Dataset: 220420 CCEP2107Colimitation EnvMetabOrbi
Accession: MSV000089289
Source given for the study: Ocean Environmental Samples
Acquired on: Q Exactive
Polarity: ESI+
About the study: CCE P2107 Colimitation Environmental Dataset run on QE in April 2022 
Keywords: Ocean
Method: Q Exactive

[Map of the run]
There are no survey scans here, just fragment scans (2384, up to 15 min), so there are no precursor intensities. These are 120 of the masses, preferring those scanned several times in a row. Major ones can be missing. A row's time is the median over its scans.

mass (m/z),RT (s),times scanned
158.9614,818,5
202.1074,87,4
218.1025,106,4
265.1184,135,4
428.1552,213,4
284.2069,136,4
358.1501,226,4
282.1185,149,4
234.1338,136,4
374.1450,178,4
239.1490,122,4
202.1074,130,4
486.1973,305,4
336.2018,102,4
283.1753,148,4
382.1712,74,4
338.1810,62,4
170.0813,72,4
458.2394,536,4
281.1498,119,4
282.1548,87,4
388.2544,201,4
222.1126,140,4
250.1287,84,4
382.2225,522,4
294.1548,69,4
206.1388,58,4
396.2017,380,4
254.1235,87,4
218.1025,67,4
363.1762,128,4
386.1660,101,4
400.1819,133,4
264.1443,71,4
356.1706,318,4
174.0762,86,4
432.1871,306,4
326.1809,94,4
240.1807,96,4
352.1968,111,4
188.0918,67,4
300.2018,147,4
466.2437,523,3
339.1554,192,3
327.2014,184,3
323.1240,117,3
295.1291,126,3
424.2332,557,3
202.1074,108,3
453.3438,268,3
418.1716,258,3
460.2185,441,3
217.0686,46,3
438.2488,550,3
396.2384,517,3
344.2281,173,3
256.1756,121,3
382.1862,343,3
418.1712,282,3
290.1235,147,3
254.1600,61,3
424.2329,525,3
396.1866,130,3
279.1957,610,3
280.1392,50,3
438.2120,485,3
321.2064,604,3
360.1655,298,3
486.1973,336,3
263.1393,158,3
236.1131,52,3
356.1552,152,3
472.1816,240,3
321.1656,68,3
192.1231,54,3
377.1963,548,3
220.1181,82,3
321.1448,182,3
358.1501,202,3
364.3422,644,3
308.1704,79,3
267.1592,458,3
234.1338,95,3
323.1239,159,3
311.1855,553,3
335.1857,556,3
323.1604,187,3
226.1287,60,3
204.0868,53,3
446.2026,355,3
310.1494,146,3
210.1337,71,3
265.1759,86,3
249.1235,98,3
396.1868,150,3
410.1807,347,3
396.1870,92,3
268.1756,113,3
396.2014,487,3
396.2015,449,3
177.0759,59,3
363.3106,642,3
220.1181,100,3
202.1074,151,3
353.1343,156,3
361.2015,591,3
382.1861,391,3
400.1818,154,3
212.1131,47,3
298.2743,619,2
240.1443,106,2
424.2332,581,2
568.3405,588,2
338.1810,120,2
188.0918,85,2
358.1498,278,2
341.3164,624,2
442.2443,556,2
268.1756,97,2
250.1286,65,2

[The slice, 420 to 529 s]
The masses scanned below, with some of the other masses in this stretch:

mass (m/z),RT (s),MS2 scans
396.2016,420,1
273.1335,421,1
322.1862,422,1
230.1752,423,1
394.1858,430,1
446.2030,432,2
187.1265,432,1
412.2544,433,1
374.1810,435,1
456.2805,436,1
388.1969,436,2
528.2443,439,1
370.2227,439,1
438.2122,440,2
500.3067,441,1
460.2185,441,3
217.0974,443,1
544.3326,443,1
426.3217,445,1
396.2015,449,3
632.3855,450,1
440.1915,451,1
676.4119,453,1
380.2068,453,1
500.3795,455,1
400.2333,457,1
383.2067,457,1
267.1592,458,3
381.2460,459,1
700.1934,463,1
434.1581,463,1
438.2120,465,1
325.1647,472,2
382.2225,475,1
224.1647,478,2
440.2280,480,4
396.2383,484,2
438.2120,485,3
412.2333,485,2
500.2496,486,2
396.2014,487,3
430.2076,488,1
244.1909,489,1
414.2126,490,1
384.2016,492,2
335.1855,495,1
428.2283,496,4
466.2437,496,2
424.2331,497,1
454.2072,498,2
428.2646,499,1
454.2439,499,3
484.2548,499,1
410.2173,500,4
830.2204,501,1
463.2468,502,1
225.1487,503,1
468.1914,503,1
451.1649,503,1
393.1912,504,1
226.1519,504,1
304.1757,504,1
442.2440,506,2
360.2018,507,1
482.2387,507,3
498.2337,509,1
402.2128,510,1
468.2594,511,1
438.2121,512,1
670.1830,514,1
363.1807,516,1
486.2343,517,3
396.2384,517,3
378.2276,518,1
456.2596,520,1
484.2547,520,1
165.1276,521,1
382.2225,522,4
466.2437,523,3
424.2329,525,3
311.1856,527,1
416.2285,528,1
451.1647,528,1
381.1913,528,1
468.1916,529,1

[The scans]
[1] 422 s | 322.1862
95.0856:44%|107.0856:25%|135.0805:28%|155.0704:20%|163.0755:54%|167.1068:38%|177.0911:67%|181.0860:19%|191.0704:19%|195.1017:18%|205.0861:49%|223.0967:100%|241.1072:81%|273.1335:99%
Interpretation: Likely formula C14H24O7 ([M+NH4]+, ion C14H28NO7+).
Peaks: 273.1335 C13H21O6+; 241.1072 C12H17O5+; 223.0967 C12H15O4+; 205.0861 C12H13O3+; 195.1017 C11H15O3+; 191.0704 C11H11O3+; 177.0911 C11H13O2+; 167.1068 C10H15O2+; 163.0755 C10H11O2+; 155.0704 C8H11O3+; 135.0805 C9H11O+; 107.0856 C8H11+; 95.0856 C7H11+

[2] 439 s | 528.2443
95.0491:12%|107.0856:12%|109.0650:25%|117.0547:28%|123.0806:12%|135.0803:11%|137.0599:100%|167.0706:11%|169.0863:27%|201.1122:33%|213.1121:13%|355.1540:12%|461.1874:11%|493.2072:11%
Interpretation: Likely formula C25H34O11 ([M+NH4]+, ion C25H38NO11+).
Peaks: 493.2072 C25H33O10+ (H2O + NH3 lost); 213.1121 C11H17O4+; 201.1122 C10H17O4+; 169.0863 C9H13O3+; 167.0706 C9H11O3+; 137.0599 C8H9O2+; 135.0803 C9H11O+; 123.0806 C8H11O+; 117.0547 C5H9O3+; 109.0650 C7H9O+; 107.0856 C8H11+; 95.0491 C6H7O+

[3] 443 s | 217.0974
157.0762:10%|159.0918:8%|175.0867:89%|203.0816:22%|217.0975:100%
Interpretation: Likely formula C12H12N2O2 ([M+H]+, ion C12H13N2O2+). Class: Diazanaphthalenes.
Peaks: 217.0975 C12H13N2O2+ precursor; 203.0816 C11H11N2O2+ (CH2 lost); 175.0867 C10H11N2O+ (C2H2O lost); 159.0918 C10H11N2+ (C2H2O2 lost); 157.0762 C10H9N2+ (C2H4O2 lost)

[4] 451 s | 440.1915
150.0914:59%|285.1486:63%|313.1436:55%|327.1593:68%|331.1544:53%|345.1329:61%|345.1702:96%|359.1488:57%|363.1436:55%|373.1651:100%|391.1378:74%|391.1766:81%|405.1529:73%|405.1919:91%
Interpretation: The ion is C21H30NO9+.
Peaks: 363.1436 C19H23O7+ (C2H7NO2 lost); 359.1488 C20H23O6+; 345.1702 C20H25O5+ (CH5NO4 lost); 345.1329 C19H21O6+; 331.1544 C19H23O5+; 327.1593 C20H23O4+; 313.1436 C19H21O4+; 285.1486 C18H21O3+; 150.0914 C9H12NO+

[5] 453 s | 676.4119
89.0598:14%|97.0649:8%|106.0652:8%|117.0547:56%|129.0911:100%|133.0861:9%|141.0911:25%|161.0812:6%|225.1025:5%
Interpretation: Likely formula C30H58O15 ([M+NH4]+, ion C30H62NO15+). Class: Carboxylic acids and derivatives.
Peaks: 161.0812 C7H13O4+; 141.0911 C8H13O2+; 133.0861 C6H13O3+; 129.0911 C7H13O2+; 117.0547 C5H9O3+; 97.0649 C6H9O+; 89.0598 C4H9O2+

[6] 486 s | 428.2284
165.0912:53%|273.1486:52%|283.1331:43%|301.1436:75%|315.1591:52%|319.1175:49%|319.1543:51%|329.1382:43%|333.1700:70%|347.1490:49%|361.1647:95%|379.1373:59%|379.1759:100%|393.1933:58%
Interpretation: Likely formula C21H30O8 ([M+NH4]+, ion C21H34NO8+).
Peaks: 379.1759 C20H27O7+; 361.1647 C20H25O6+; 347.1490 C19H23O6+; 333.1700 C19H25O5+; 329.1382 C19H21O5+; 319.1543 C18H23O5+; 315.1591 C19H23O4+; 301.1436 C18H21O4+; 283.1331 C18H19O3+; 165.0912 C10H13O2+

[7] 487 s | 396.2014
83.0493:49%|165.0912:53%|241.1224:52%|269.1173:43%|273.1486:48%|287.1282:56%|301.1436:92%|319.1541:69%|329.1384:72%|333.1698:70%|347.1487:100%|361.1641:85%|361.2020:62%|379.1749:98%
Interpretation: Likely formula C20H26O7 ([M+NH4]+, ion C20H30NO7+).
Peaks: 379.1749 C20H27O7+ (NH3 lost); 361.1641 C20H25O6+ (H2O + NH3 lost); 347.1487 C19H23O6+; 333.1698 C19H25O5+ (CH5NO2 lost); 329.1384 C19H21O5+; 319.1541 C18H23O5+ (C2H7NO2 lost); 301.1436 C18H21O4+; 287.1282 C17H19O4+; 273.1486 C17H21O3+; 269.1173 C17H17O3+; 165.0912 C10H13O2+; 83.0493 C5H7O+

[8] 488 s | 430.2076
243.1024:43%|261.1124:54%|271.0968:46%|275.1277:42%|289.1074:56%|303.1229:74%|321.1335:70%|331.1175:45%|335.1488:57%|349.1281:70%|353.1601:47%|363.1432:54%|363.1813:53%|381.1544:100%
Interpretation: Likely formula C20H28O9 ([M+NH4]+, ion C20H32NO9+).
Peaks: 381.1544 C19H25O8+; 363.1432 C19H23O7+; 353.1601 C18H25O7+ (C2H7NO2 lost); 349.1281 C18H21O7+; 335.1488 C18H23O6+; 331.1175 C18H19O6+; 321.1335 C17H21O6+; 303.1229 C17H19O5+

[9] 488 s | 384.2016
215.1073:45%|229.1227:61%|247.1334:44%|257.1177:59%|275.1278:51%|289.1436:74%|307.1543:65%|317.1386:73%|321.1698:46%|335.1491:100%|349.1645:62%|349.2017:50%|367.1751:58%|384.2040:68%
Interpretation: The ion is C19H30NO7+.
Peaks: 384.2040 C19H30NO7+ precursor; 367.1751 C19H27O7+ (NH3 lost); 349.1645 C19H25O6+ (H2O + NH3 lost); 335.1491 C18H23O6+; 321.1698 C18H25O5+ (CH5NO2 lost); 317.1386 C18H21O5+; 307.1543 C17H23O5+ (C2H7NO2 lost); 289.1436 C17H21O4+; 275.1278 C16H19O4+; 257.1177 C16H17O3+; 247.1334 C15H19O3+

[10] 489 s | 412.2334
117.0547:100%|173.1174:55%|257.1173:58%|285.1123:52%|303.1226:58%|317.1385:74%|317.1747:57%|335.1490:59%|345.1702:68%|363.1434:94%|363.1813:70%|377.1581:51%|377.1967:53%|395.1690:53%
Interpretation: Likely formula C21H30O7 ([M+NH4]+, ion C21H34NO7+).
Peaks: 377.1967 C21H29O6+ (H2O + NH3 lost); 363.1813 C20H27O6+; 345.1702 C20H25O5+; 335.1490 C18H23O6+; 317.1747 C19H25O4+; 317.1385 C18H21O5+; 173.1174 C9H17O3+; 117.0547 C5H9O3+

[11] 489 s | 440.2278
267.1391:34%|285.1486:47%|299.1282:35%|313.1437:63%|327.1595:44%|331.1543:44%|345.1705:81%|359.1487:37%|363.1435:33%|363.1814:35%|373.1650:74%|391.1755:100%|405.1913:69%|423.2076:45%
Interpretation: Likely formula C22H30O8 ([M+NH4]+, ion C22H34NO8+).
Peaks: 405.1913 C22H29O7+ (H2O + NH3 lost); 391.1755 C21H27O7+; 373.1650 C21H25O6+; 363.1814 C20H27O6+ (C2H7NO2 lost); 363.1435 C19H23O7+; 359.1487 C20H23O6+; 345.1705 C20H25O5+; 331.1543 C19H23O5+; 327.1595 C20H23O4+; 313.1437 C19H21O4+

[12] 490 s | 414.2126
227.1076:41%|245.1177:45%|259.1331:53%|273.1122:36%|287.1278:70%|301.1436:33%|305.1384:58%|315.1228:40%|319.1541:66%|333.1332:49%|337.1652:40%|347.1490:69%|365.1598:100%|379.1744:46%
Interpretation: Likely formula C20H28O8 ([M+NH4]+, ion C20H32NO8+).
Peaks: 379.1744 C20H27O7+ (H2O + NH3 lost); 365.1598 C19H25O7+; 347.1490 C19H23O6+; 337.1652 C18H25O6+ (C2H7NO2 lost); 333.1332 C18H21O6+; 319.1541 C18H23O5+; 315.1228 C18H19O5+; 305.1384 C17H21O5+; 301.1436 C18H21O4+; 287.1278 C17H19O4+; 227.1076 C15H15O2+

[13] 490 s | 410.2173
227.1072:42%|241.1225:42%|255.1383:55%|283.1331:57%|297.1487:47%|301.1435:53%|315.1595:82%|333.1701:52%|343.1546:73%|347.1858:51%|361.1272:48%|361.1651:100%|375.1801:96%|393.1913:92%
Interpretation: Likely formula C21H28O7 ([M+NH4]+, ion C21H32NO7+).
Peaks: 393.1913 C21H29O7+ (NH3 lost); 375.1801 C21H27O6+ (H2O + NH3 lost); 361.1651 C20H25O6+; 347.1858 C20H27O5+ (CH5NO2 lost); 343.1546 C20H23O5+; 333.1701 C19H25O5+ (C2H7NO2 lost); 315.1595 C19H23O4+; 301.1435 C18H21O4+; 297.1487 C19H21O3+; 283.1331 C18H19O3+

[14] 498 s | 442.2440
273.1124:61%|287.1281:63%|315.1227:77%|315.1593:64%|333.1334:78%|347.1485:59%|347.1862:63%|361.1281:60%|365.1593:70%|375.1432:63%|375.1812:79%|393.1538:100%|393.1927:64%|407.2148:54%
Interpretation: Likely formula C22H32O8 ([M+NH4]+, ion C22H36NO8+). Some main peaks are unassigned, so the spectrum may be mixed.

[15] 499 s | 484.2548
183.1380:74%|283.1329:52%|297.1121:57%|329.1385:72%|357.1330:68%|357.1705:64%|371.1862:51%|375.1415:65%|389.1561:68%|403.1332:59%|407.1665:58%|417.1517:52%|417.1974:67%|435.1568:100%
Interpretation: Ion formula probably C24H38NO9+. This scan alone may not settle the call.

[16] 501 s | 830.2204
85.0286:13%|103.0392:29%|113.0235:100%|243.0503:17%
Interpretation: Small ions: 113.0235 C5H5O3+, 103.0392 C4H7O3+, 85.0286 C4H5O2+.

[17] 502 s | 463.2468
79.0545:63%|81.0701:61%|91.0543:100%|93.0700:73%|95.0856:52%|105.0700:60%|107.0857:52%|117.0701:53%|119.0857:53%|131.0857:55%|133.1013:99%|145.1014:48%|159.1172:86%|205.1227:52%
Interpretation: Candidate ion formulas, none certain: C29H35O5+, score 0.61; C22H40O8P+, score 0.27. Assuming C29H35O5+: assigned ions: 205.1227 C13H17O2+, 159.1172 C12H15+, 145.1014 C11H13+, 133.1013 C10H13+, 131.0857 C10H11+, 119.0857 C9H11+, 117.0701 C9H9+, 107.0857 C8H11+, 105.0700 C8H9+, 95.0856 C7H11+, 93.0700 C7H9+, 91.0543 C7H7+, 81.0701 C6H9+, 79.0545 C6H7+.

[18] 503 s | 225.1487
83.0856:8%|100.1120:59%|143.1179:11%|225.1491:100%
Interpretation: The ion is C13H21O3+. This scan alone may not settle the call.

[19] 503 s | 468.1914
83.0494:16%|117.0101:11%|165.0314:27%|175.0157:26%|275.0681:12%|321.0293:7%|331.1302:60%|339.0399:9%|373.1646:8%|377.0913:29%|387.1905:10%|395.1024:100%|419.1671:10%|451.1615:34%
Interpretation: Small ions: 83.0494 C5H7O+.

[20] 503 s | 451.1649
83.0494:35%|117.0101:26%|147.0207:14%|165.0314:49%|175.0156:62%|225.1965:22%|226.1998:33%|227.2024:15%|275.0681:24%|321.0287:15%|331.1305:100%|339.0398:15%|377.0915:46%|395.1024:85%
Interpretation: Ion formula probably C19H33O8P2+.
Peaks: 395.1024 C15H25O8P2+ (C4H8 lost); 377.0915 C15H23O7P2+ (C4H10O lost); 339.0398 C11H17O8P2+; 321.0287 C11H15O7P2+; 175.0156 C6H8O4P+; 165.0314 C5H10O4P+; 147.0207 C5H8O3P+; 83.0494 C5H7O+

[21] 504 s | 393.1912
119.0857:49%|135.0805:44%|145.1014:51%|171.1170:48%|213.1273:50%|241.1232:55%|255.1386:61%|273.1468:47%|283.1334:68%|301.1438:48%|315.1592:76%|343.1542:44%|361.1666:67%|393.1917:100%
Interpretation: The ion is C21H29O7+.
Peaks: 393.1917 C21H29O7+ precursor; 343.1542 C20H23O5+; 315.1592 C19H23O4+ (C2H6O3 lost); 301.1438 C18H21O4+ (C3H8O3 lost); 283.1334 C18H19O3+; 255.1386 C17H19O2+; 241.1232 C16H17O2+; 213.1273 C15H17O+; 171.1170 C13H15+; 145.1014 C11H13+; 135.0805 C9H11O+; 119.0857 C9H11+

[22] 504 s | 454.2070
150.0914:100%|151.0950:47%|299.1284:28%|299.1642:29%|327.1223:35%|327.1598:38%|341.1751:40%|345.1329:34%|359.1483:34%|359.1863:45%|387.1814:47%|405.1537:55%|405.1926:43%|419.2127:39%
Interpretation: The ion is C22H32NO9+. This scan alone may not settle the call.
Peaks: 405.1537 C21H25O8+; 359.1863 C21H27O5+ (CH5NO4 lost); 359.1483 C20H23O6+; 345.1329 C19H21O6+; 341.1751 C21H25O4+; 327.1598 C20H23O4+; 327.1223 C19H19O5+; 299.1642 C19H23O3+; 150.0914 C9H12NO+

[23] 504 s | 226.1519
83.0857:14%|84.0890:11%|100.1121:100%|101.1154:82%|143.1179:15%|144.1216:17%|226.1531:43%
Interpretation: The ion is C13H21O3+. The selected precursor is its M+1 isotope peak.

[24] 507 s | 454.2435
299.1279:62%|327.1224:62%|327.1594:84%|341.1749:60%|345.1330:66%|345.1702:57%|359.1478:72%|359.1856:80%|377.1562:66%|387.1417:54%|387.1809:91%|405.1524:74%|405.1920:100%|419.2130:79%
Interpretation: Likely formula C23H32O8 ([M+NH4]+, ion C23H36NO8+).

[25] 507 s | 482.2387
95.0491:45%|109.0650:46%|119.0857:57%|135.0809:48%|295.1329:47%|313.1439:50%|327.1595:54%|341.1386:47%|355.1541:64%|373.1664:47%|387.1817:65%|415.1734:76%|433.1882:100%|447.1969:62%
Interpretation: The ion is C24H36NO9+. This scan alone may not settle the call.
Peaks: 387.1817 C22H27O6+; 355.1541 C21H23O5+; 135.0809 C9H11O+; 119.0857 C9H11+; 109.0650 C7H9O+; 95.0491 C6H7O+

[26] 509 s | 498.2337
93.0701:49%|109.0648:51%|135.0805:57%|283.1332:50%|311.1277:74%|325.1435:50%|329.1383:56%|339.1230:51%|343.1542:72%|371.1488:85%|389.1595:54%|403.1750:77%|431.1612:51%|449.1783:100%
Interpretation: Likely formula C24H32O10 ([M+NH4]+, ion C24H36NO10+).
Peaks: 403.1750 C22H27O7+; 389.1595 C21H25O7+; 371.1488 C21H23O6+; 135.0805 C9H11O+; 109.0648 C7H9O+; 93.0701 C7H9+

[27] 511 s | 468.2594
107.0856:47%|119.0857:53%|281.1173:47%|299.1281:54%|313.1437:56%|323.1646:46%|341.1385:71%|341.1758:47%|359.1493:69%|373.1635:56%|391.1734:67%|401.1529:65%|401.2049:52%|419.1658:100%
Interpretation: The ion is C24H38NO8+.

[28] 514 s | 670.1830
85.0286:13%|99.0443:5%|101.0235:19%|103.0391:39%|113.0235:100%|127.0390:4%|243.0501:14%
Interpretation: Candidate ion formulas, none certain: C25H36NO20+, score 0.89. Assuming C25H36NO20+: assigned product ions: 243.0501 C10H11O7+, 127.0390 C6H7O3+, 113.0235 C5H5O3+, 103.0391 C4H7O3+, 101.0235 C4H5O3+, 99.0443 C5H7O2+, 85.0286 C4H5O2+.

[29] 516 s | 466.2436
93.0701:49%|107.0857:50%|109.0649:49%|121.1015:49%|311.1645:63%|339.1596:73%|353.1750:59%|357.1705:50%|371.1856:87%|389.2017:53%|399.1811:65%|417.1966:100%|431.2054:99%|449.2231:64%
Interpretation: Likely formula C24H32O8 ([M+NH4]+, ion C24H36NO8+).
Peaks: 399.1811 C23H27O6+; 371.1856 C22H27O5+; 357.1705 C21H25O5+; 353.1750 C22H25O4+; 339.1596 C21H23O4+; 121.1015 C9H13+; 109.0649 C7H9O+; 107.0857 C8H11+; 93.0701 C7H9+

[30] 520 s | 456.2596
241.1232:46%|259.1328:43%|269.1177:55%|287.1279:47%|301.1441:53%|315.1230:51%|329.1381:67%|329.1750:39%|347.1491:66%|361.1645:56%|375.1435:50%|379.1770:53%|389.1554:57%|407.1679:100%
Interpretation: The ion is C23H38NO8+. Some main peaks are unassigned, so the spectrum may be mixed.

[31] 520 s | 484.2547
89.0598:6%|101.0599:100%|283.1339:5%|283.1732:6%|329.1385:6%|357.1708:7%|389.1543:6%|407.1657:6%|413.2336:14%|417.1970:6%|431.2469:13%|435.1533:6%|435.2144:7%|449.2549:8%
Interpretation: Likely formula C24H34O9 ([M+NH4]+, ion C24H38NO9+). This scan alone may not settle the call.
Peaks: 357.1708 C21H25O5+; 101.0599 C5H9O2+; 89.0598 C4H9O2+

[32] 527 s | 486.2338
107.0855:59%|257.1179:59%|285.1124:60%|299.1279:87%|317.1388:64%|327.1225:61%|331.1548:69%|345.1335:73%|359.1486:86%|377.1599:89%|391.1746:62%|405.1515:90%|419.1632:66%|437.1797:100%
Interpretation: The ion is C23H36NO10+.
Peaks: 391.1746 C21H27O7+; 377.1599 C20H25O7+; 359.1486 C20H23O6+; 257.1179 C16H17O3+; 107.0855 C8H11+

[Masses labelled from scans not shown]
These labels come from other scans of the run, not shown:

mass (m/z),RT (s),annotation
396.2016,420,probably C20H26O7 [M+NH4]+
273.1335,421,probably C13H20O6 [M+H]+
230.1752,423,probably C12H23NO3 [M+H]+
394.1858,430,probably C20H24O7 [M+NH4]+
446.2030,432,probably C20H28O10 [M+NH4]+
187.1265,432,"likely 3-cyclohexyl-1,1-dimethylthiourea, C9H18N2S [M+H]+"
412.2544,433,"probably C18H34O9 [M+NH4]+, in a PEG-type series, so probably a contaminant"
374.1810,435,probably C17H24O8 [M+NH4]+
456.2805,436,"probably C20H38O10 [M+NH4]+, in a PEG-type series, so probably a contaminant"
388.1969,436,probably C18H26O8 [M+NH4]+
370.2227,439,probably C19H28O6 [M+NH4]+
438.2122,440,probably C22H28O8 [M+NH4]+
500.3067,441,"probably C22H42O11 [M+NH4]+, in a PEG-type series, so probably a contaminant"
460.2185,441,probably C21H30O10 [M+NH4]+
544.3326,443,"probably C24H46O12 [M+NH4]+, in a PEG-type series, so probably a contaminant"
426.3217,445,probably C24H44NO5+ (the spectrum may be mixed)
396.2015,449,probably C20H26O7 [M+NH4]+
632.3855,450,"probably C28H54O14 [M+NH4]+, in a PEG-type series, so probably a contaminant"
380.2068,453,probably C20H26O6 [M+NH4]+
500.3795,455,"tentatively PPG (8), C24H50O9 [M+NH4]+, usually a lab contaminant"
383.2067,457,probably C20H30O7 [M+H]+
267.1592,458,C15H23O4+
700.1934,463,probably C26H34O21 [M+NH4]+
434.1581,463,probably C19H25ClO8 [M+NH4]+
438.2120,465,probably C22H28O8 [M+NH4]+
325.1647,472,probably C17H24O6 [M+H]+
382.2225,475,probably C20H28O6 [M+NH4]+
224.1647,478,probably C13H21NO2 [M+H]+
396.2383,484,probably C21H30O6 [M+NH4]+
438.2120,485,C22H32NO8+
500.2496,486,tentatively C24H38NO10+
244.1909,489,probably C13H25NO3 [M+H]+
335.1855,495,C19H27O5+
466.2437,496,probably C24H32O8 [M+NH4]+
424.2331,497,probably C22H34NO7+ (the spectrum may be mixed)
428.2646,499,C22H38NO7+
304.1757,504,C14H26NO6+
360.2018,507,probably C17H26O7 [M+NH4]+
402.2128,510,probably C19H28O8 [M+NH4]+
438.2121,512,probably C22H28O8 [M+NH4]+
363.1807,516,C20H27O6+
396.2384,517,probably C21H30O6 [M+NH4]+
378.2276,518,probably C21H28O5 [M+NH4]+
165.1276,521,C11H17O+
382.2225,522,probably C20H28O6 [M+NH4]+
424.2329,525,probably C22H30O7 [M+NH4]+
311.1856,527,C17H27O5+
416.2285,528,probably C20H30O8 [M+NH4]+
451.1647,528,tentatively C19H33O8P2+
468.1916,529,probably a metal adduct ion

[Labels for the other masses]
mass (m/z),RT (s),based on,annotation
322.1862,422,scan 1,probably C14H24O7 [M+NH4]+
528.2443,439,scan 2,probably C25H34O11 [M+NH4]+
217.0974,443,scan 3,probably C12H12N2O2 [M+H]+
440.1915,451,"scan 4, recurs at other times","C21H30NO9+ (perhaps background, or a peak's tail)"
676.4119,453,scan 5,"probably C30H58O15 [M+NH4]+, in a PEG-type series, so probably a contaminant"
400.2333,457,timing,probably [M+NH4]+ of the molecule that gives 383.2067 (C20H30O7)
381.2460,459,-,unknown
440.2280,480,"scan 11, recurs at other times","probably C22H30O8 [M+NH4]+ (perhaps background, or a peak's tail)"
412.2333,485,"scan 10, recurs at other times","probably C21H30O7 [M+NH4]+ (perhaps background, or a peak's tail)"
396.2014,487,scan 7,probably C20H26O7 [M+NH4]+
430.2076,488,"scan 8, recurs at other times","probably C20H28O9 [M+NH4]+ (perhaps background, or a peak's tail)"
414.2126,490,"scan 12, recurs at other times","probably C20H28O8 [M+NH4]+ (perhaps background, or a peak's tail)"
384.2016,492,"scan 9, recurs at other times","C19H30NO7+ (perhaps background, or a peak's tail)"
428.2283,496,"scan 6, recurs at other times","probably C21H30O8 [M+NH4]+ (perhaps background, or a peak's tail)"
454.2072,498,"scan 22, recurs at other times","probably C22H32NO9+ (perhaps background, or a peak's tail)"
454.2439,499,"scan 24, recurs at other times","probably C23H32O8 [M+NH4]+ (perhaps background, or a peak's tail)"
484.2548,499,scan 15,tentatively C24H38NO9+
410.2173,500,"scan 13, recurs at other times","probably C21H28O7 [M+NH4]+ (perhaps background, or a peak's tail)"
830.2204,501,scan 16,unknown
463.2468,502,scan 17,unknown
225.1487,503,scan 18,probably C13H21O3+
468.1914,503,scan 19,unknown
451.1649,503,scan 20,tentatively C19H33O8P2+
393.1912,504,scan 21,C21H29O7+
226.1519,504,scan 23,perhaps an isotope peak of C13H21O3+
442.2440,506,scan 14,probably C22H32O8 [M+NH4]+ (the spectrum may be mixed)
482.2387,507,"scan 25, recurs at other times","probably C24H36NO9+ (perhaps background, or a peak's tail)"
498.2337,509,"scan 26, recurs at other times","probably C24H32O10 [M+NH4]+ (perhaps background, or a peak's tail)"
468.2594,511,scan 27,probably C24H38NO8+
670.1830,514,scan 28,unknown
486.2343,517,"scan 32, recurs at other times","C23H36NO10+ (perhaps background, or a peak's tail)"
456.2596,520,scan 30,probably C23H38NO8+ (the spectrum may be mixed)
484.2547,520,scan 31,probably C24H34O9 [M+NH4]+
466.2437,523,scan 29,probably C24H32O8 [M+NH4]+
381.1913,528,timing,probably [M+H-H2O]+ of the molecule that gives 416.2285 (C20H30O8)

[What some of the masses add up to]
- At 457 s, 2 masses probably come from one molecule, C20H30O7: 383.2067 [M+H]+ and 400.2333 [M+NH4]+.
- At 528 s, 2 masses probably come from one molecule, C20H30O8: 416.2285 [M+NH4]+ and 381.1913 [M+H-H2O]+.